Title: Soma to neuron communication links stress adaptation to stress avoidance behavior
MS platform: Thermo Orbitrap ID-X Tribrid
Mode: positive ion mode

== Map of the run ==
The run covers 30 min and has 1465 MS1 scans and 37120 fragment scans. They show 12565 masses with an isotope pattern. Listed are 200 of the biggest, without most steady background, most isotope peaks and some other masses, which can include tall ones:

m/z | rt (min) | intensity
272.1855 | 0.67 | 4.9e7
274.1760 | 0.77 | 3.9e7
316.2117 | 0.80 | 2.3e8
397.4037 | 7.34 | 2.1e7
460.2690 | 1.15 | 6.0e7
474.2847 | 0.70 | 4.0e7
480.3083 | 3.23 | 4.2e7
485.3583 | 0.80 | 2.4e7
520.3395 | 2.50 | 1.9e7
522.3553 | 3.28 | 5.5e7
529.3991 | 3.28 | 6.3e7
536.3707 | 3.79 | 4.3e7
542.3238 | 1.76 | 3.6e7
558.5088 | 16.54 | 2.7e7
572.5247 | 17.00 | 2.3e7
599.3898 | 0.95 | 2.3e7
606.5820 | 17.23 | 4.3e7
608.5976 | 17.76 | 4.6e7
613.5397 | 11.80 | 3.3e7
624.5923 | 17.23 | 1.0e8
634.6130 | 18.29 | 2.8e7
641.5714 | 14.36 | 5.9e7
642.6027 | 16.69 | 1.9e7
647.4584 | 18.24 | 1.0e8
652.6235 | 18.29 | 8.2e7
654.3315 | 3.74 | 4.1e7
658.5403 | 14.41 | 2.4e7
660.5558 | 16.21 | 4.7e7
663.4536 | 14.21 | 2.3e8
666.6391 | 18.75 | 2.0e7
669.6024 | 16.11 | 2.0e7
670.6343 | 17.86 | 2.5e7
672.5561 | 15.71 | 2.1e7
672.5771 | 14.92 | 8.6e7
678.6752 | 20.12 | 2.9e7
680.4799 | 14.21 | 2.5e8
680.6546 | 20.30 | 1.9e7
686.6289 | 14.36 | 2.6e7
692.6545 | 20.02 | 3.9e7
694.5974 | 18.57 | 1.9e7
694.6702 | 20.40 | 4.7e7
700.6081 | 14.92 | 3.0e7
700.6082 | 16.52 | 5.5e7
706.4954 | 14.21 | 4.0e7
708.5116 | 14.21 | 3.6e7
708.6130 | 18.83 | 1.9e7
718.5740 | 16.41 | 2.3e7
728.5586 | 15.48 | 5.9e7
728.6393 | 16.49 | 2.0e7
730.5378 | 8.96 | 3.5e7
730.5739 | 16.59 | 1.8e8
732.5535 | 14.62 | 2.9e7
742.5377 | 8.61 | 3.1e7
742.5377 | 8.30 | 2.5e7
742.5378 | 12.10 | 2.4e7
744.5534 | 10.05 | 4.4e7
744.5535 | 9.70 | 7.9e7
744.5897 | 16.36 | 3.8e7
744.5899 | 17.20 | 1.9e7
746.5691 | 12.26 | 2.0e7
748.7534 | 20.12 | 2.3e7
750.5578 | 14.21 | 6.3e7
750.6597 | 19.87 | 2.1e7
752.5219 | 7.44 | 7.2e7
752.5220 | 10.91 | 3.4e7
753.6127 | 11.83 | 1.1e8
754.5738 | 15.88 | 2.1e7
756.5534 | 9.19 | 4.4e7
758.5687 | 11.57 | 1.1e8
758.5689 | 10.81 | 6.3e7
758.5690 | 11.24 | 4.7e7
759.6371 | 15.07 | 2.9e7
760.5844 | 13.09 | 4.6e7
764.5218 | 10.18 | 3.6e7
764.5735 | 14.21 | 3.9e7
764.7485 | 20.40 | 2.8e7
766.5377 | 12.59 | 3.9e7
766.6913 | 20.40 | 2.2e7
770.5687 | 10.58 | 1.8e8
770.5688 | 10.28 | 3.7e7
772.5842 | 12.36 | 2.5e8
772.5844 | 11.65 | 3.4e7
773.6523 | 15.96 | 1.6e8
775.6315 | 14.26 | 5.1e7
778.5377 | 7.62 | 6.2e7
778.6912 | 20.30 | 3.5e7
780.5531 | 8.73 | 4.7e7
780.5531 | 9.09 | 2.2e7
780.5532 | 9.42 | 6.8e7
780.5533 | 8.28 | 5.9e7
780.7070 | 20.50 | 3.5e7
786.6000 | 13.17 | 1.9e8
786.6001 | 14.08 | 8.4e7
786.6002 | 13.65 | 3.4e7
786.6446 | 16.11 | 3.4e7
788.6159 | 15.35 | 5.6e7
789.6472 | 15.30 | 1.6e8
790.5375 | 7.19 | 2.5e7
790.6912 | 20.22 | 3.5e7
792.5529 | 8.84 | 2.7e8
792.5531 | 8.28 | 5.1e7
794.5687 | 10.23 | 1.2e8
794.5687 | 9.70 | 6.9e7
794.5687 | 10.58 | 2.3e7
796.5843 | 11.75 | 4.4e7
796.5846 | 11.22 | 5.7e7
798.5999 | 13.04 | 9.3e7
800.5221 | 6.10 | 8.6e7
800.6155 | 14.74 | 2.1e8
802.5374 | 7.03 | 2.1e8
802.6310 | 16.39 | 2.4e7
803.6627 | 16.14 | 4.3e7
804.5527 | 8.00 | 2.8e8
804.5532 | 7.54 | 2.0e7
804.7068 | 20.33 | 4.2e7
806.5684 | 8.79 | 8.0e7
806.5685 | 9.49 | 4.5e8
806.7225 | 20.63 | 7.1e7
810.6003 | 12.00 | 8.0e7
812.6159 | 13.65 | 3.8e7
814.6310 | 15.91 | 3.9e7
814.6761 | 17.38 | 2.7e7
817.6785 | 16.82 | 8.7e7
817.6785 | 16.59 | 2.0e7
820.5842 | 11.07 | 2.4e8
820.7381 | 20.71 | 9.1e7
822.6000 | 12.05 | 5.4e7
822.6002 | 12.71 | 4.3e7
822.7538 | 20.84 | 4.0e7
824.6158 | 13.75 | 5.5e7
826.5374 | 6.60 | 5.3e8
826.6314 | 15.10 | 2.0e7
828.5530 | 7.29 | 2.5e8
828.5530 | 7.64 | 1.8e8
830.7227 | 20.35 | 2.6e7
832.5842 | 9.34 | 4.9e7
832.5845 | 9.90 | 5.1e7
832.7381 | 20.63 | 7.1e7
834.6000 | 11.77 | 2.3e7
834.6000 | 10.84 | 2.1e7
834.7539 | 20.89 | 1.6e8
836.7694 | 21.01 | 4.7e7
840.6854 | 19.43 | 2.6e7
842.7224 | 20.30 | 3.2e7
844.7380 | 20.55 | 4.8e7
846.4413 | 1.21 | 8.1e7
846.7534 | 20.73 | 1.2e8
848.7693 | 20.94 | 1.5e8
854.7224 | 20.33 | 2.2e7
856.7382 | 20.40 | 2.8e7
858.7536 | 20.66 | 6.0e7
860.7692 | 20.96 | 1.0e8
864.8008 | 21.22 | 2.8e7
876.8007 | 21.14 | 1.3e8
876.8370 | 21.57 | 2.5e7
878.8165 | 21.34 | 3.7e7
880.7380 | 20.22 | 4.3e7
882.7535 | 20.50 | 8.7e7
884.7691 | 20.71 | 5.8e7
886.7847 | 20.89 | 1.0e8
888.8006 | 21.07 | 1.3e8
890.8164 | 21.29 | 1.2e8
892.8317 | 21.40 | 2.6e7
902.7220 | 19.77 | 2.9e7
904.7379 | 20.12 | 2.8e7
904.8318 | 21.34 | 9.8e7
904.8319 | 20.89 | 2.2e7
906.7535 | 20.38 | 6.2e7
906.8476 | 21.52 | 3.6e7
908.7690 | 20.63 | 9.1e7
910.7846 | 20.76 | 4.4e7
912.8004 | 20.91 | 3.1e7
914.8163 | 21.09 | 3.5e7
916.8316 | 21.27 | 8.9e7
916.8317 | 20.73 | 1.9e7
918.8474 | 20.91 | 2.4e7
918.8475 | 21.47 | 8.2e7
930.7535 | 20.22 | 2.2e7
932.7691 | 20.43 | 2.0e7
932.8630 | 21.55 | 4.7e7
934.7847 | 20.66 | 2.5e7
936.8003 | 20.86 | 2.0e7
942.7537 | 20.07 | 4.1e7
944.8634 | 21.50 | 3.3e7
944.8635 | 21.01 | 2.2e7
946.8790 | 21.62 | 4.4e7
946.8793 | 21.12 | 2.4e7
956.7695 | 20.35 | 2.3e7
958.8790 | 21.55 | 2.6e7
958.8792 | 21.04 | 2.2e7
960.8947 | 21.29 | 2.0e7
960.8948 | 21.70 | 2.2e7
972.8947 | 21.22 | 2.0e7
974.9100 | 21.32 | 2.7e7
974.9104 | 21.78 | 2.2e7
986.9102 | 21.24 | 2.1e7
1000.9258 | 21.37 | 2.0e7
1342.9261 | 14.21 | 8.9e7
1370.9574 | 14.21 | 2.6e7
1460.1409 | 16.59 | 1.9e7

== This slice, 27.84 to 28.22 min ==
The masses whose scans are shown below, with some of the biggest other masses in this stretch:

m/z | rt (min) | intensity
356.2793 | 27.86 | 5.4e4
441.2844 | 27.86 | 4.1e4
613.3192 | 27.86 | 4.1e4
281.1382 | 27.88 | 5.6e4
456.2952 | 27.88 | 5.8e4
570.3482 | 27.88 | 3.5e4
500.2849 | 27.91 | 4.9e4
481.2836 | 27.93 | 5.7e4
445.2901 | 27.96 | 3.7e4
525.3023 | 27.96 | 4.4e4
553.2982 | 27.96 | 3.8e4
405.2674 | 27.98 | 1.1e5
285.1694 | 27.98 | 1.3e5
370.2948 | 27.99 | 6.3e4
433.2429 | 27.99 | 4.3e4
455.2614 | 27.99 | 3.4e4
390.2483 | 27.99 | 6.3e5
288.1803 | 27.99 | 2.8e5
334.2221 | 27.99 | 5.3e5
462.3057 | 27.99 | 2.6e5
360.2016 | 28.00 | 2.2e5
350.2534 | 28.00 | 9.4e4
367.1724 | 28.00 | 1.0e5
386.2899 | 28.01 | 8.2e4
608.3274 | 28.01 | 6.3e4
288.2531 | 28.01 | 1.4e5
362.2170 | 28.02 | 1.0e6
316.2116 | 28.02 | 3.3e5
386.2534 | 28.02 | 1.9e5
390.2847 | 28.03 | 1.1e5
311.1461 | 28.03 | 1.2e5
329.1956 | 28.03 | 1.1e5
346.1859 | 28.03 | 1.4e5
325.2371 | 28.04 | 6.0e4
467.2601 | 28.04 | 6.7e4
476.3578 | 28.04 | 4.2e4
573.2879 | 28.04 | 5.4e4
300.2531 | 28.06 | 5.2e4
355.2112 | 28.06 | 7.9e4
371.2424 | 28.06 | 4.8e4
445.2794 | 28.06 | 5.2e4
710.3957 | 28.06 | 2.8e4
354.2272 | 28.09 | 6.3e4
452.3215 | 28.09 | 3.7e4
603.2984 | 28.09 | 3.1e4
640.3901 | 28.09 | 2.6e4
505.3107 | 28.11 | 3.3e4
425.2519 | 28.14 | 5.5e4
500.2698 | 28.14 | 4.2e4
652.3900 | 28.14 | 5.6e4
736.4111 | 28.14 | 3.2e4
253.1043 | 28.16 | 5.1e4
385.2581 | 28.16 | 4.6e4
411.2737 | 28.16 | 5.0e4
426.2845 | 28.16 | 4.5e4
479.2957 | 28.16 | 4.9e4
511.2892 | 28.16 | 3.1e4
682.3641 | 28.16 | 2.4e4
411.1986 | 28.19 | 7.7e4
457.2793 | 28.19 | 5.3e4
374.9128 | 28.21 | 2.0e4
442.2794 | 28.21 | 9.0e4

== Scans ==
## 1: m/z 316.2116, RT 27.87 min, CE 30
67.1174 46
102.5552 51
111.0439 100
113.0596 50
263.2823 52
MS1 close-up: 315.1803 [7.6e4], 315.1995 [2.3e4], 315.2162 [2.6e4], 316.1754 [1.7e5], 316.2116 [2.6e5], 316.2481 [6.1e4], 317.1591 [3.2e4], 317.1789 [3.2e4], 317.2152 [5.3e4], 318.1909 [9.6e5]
Fragments: 113.0596 C6H9O2+, 111.0439 C6H7O2+. Composition C16H30NO5+; not identified further. The spectrum may be mixed.

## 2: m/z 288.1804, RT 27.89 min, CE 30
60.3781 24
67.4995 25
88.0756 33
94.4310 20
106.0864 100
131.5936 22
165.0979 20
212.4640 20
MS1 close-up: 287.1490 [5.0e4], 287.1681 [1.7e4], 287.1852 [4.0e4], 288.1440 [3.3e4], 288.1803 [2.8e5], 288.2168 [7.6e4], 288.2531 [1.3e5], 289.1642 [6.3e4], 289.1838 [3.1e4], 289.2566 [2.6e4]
Peaks explained: 106.0864 C4H12NO2+, 88.0756 C4H10NO+. Ion formula probably C14H26NO5+.

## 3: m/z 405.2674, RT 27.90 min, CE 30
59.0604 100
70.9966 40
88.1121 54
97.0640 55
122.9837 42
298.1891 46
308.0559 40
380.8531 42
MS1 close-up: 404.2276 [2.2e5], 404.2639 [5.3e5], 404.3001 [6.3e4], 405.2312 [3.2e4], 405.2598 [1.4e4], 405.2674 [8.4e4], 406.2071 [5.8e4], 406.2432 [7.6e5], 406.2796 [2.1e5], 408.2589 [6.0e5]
Ion formula probably C20H38NO7+. The selected precursor is its M+1 isotope peak.

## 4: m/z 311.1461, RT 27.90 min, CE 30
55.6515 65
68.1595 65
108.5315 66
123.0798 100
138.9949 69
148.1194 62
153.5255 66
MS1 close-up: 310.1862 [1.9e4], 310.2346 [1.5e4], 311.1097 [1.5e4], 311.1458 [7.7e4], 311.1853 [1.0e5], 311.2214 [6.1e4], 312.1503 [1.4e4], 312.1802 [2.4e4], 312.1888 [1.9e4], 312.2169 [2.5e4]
Ion formula probably C14H24NaO6+. This ion alone may not settle the call. Some main peaks are unassigned, so the spectrum may be mixed. The spectrum may be mixed.

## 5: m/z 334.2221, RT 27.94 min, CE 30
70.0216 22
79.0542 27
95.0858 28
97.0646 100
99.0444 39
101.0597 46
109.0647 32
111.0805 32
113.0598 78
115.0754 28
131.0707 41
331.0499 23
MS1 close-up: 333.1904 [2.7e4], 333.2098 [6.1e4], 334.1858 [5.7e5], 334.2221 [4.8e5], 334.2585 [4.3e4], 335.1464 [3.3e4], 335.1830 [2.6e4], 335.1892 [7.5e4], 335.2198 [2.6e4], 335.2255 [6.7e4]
Ion C16H32NO6+, likely [M+NH4]+ of C16H28O6; structure open. The spectrum may be mixed.

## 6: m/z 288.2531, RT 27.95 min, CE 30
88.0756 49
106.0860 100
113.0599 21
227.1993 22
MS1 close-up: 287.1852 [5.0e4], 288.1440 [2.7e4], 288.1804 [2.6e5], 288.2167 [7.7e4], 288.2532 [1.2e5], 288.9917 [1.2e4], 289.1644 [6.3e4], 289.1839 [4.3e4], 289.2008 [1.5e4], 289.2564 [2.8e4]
[M+H]+ of C16H33NO3: Lauryl diethanolamide, CCCCCCCCCCCC(=O)N(CCO)CCO, or an isomer much like it. Class: Fatty Acyls.
Chance of each structure for C16H33NO3 [M+H]+: Lauryl diethanolamide, CCCCCCCCCCCC(=O)N(CCO)CCO: 0.16; none of these: 0.84

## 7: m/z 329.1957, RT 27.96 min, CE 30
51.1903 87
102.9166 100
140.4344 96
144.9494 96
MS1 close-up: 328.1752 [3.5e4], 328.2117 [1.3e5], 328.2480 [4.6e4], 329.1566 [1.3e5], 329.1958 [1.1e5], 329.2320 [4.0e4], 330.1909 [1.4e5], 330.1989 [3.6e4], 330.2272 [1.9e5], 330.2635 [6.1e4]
Ion formula probably C17H29O6+. This ion alone may not settle the call. Some main peaks are unassigned, so the spectrum may be mixed. The spectrum may be mixed.

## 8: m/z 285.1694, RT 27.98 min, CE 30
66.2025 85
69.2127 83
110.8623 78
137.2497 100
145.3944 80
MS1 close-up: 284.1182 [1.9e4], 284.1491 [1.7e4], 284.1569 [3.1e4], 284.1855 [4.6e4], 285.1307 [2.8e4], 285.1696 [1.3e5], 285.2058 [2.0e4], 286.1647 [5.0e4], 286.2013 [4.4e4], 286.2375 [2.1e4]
Ion formula probably C15H25O5+. This ion alone may not settle the call. Some main peaks are unassigned, so the spectrum may be mixed.

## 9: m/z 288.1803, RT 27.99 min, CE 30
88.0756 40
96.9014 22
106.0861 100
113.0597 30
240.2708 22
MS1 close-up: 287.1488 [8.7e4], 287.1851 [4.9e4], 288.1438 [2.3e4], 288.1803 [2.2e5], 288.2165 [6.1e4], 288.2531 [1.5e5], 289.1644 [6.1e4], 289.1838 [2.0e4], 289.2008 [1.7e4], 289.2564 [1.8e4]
Fragment formulas: 113.0597 C6H9O2+, 106.0861 C4H12NO2+, 88.0756 C4H10NO+. Composition C14H26NO5+; not identified further.

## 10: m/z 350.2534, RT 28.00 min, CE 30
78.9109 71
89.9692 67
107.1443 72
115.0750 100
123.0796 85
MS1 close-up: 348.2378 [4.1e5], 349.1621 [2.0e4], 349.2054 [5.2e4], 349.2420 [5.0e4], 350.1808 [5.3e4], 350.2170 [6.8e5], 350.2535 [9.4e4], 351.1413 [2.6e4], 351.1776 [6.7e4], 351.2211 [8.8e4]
Fragment formulas: 123.0796 C8H11O+, 115.0750 C6H11O2+. Ion formula probably C17H36NO6+. Some main peaks are unassigned, so the spectrum may be mixed. The spectrum may be mixed.

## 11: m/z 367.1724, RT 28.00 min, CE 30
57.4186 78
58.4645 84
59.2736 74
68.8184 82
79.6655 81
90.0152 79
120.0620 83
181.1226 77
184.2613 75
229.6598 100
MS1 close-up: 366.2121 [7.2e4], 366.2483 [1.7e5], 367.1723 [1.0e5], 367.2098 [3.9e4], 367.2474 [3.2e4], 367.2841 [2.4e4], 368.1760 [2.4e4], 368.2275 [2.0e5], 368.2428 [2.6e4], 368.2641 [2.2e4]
Composition C17H28NaO7+; not identified further. This ion alone may not settle the call. Some main peaks are unassigned, so the spectrum may be mixed. The spectrum may be mixed.

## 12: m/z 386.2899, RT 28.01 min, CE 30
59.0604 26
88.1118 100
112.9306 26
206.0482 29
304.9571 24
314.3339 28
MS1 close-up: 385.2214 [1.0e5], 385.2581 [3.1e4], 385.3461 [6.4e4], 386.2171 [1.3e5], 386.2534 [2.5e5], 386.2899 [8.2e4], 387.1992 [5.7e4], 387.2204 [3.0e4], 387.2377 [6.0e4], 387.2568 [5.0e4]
Ion formula probably C21H40NO5+. Some main peaks are unassigned, so the spectrum may be mixed. The spectrum may be mixed.

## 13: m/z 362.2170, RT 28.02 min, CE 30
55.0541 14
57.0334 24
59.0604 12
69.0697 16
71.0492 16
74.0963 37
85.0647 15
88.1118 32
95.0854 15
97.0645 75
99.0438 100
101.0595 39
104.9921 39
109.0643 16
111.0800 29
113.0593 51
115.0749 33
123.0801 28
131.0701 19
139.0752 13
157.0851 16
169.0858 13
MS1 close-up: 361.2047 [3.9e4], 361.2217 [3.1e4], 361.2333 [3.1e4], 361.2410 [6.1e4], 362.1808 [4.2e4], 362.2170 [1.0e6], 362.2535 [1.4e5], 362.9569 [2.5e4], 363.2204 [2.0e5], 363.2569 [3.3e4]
Ion formula probably C17H32NO7+.

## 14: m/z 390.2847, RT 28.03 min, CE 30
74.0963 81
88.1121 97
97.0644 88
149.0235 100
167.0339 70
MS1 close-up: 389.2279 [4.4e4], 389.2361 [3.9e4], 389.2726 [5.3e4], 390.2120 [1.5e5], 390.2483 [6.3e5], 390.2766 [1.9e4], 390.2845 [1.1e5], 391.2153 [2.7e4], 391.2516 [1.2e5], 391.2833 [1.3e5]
Ion formula probably C20H40NO6+. This ion alone may not settle the call. The spectrum may be mixed.

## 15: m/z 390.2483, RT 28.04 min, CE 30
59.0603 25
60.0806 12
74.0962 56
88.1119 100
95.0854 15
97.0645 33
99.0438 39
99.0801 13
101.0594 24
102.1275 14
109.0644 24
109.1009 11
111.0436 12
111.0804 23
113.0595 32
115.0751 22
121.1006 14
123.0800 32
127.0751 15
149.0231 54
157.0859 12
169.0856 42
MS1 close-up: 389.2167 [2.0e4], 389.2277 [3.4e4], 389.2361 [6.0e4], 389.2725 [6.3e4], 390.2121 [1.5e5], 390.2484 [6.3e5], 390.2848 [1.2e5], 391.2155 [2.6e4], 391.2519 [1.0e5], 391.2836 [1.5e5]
Ion formula probably C19H36NO7+. This scan alone may not settle the call.

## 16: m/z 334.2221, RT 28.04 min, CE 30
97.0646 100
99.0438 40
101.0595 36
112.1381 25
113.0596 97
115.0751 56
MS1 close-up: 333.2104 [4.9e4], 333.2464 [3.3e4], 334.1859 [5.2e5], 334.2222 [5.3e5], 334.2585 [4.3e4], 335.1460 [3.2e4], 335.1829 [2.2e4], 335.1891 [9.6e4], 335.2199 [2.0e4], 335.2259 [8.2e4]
Ion formula probably C16H32NO6+. The spectrum may be mixed.

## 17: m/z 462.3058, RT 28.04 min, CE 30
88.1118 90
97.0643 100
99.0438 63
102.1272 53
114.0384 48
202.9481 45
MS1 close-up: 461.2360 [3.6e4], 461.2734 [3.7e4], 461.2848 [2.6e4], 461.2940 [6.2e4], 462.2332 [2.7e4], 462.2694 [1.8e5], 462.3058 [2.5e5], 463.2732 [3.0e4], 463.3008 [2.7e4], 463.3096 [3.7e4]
Ion formula probably C23H44NO8+. This ion alone may not settle the call.

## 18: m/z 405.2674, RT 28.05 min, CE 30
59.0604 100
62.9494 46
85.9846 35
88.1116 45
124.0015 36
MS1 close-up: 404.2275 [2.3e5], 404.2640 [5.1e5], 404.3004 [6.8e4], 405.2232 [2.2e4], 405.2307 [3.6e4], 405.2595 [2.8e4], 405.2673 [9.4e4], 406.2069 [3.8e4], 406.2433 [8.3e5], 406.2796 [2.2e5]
Ion formula probably C20H38NO7+. The selected precursor is its M+1 isotope peak. The spectrum may be mixed.

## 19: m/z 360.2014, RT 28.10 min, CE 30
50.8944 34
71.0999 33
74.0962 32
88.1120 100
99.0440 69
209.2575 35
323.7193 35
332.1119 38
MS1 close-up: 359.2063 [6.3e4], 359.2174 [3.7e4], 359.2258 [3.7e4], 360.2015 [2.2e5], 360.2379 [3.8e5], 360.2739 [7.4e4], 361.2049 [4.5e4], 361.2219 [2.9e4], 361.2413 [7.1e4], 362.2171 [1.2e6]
Ion formula probably C17H30NO7+. This scan alone may not settle the call. The spectrum may be mixed.

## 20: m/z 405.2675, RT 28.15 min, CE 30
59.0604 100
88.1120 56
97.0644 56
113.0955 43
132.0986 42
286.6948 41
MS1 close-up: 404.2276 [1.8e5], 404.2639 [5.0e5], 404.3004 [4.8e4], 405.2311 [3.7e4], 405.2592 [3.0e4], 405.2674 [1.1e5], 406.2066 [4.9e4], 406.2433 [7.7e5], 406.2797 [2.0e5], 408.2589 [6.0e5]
Ion formula probably C20H38NO7+. The selected precursor is its M+1 isotope peak.

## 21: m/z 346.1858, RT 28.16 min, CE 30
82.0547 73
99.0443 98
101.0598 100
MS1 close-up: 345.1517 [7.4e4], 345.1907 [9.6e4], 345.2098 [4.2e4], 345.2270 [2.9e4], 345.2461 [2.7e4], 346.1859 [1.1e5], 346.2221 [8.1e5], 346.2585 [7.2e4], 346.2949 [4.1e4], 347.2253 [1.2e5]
Ion formula probably C16H28NO7+. The spectrum may be mixed.
Chance of each structure for C16H27NO7 [M+H]+: C=CC(=O)OCCOCCNC(=O)OCCOC(=O)C(C)C(C)C: 0.09; CCC(=O)OCCN(CCOC(=O)CC)C(=O)C(C)OC(=O)CC: 0.03; none of these: 0.88

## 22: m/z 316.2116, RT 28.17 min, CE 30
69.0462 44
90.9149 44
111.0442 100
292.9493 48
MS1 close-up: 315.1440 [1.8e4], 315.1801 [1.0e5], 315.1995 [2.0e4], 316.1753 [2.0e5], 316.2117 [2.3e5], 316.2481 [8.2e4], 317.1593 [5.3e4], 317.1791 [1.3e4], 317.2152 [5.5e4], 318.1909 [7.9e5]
Ion formula probably C16H30NO5+. Some main peaks are unassigned, so the spectrum may be mixed. The spectrum may be mixed.

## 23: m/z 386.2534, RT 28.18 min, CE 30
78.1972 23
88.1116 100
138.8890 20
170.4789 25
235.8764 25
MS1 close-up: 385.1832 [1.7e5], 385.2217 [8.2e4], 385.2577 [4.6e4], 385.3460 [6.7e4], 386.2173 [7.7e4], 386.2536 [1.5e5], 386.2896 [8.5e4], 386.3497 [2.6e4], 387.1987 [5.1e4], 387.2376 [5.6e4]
Ion formula probably C20H36NO6+. The spectrum may be mixed.

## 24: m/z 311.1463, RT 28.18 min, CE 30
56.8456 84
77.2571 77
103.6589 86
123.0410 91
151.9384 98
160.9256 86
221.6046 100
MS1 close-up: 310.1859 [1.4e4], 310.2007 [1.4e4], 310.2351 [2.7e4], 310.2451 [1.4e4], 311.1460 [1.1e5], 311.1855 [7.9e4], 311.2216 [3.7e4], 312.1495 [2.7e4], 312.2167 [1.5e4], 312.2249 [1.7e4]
Ion formula probably C14H24NaO6+. This ion alone may not settle the call. Some main peaks are unassigned, so the spectrum may be mixed. The spectrum may be mixed.

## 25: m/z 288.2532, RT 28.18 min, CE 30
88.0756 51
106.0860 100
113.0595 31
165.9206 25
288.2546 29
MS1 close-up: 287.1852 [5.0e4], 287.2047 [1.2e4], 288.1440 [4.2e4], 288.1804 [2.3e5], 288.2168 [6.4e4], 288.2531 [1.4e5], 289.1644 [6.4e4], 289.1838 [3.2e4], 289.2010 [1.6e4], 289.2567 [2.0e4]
Assigned product ions: 106.0860 C4H12NO2+, 88.0756 C4H10NO+. [M+H]+ of C16H33NO3; probably Lauryl diethanolamide, CCCCCCCCCCCC(=O)N(CCO)CCO or a near isomer. The spectrum may be mixed.
Chance of each structure for C16H33NO3 [M+H]+: Lauryl diethanolamide, CCCCCCCCCCCC(=O)N(CCO)CCO: 0.43; none of these: 0.57

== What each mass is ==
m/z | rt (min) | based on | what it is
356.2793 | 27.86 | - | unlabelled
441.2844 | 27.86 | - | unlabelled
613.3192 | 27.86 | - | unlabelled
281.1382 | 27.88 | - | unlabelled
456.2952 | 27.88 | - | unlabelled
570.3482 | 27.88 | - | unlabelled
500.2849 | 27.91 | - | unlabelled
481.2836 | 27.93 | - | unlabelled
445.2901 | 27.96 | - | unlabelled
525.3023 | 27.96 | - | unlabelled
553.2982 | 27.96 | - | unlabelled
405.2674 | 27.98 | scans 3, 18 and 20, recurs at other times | perhaps an isotope peak of C20H38NO7+ (perhaps background, or a peak's tail)
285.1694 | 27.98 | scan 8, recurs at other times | tentatively C15H25O5+ (the spectrum may be mixed) (perhaps background, or a peak's tail)
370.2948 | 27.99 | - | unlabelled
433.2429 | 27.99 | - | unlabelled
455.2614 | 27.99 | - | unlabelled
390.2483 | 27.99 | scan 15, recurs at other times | tentatively C19H36NO7+ (perhaps background, or a peak's tail)
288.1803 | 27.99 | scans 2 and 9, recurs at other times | tentatively C14H26NO5+ (perhaps background, or a peak's tail)
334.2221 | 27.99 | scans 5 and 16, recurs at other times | probably C16H28O6 [M+NH4]+ (the spectrum may be mixed) (perhaps background, or a peak's tail)
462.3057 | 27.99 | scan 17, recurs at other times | tentatively C23H44NO8+ (perhaps background, or a peak's tail)
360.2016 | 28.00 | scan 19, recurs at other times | tentatively C17H30NO7+ (the spectrum may be mixed) (perhaps background, or a peak's tail)
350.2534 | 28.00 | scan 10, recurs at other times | tentatively C17H36NO6+ (the spectrum may be mixed) (perhaps background, or a peak's tail)
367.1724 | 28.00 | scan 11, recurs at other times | probably C17H28NaO7+ (the spectrum may be mixed) (perhaps background, or a peak's tail)
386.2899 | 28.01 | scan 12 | tentatively C21H40NO5+ (the spectrum may be mixed)
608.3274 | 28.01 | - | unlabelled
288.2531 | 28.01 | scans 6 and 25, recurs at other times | Lauryl diethanolamide or an isomer, C16H33NO3 [M+H]+, usually a lab contaminant (perhaps background, or a peak's tail)
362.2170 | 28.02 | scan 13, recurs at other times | tentatively C17H32NO7+ (perhaps background, or a peak's tail)
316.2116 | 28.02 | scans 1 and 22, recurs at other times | C16H30NO5+ (the spectrum may be mixed) (perhaps background, or a peak's tail)
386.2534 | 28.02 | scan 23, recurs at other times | tentatively C20H36NO6+ (the spectrum may be mixed) (perhaps background, or a peak's tail)
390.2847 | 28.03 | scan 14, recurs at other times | tentatively C20H40NO6+ (the spectrum may be mixed) (perhaps background, or a peak's tail)
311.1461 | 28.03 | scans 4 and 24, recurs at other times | tentatively C14H24NaO6+ (the spectrum may be mixed) (perhaps background, or a peak's tail)
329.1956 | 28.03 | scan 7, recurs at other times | tentatively C17H29O6+ (the spectrum may be mixed) (perhaps background, or a peak's tail)
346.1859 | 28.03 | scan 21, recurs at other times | tentatively C16H28NO7+ (the spectrum may be mixed) (perhaps background, or a peak's tail)
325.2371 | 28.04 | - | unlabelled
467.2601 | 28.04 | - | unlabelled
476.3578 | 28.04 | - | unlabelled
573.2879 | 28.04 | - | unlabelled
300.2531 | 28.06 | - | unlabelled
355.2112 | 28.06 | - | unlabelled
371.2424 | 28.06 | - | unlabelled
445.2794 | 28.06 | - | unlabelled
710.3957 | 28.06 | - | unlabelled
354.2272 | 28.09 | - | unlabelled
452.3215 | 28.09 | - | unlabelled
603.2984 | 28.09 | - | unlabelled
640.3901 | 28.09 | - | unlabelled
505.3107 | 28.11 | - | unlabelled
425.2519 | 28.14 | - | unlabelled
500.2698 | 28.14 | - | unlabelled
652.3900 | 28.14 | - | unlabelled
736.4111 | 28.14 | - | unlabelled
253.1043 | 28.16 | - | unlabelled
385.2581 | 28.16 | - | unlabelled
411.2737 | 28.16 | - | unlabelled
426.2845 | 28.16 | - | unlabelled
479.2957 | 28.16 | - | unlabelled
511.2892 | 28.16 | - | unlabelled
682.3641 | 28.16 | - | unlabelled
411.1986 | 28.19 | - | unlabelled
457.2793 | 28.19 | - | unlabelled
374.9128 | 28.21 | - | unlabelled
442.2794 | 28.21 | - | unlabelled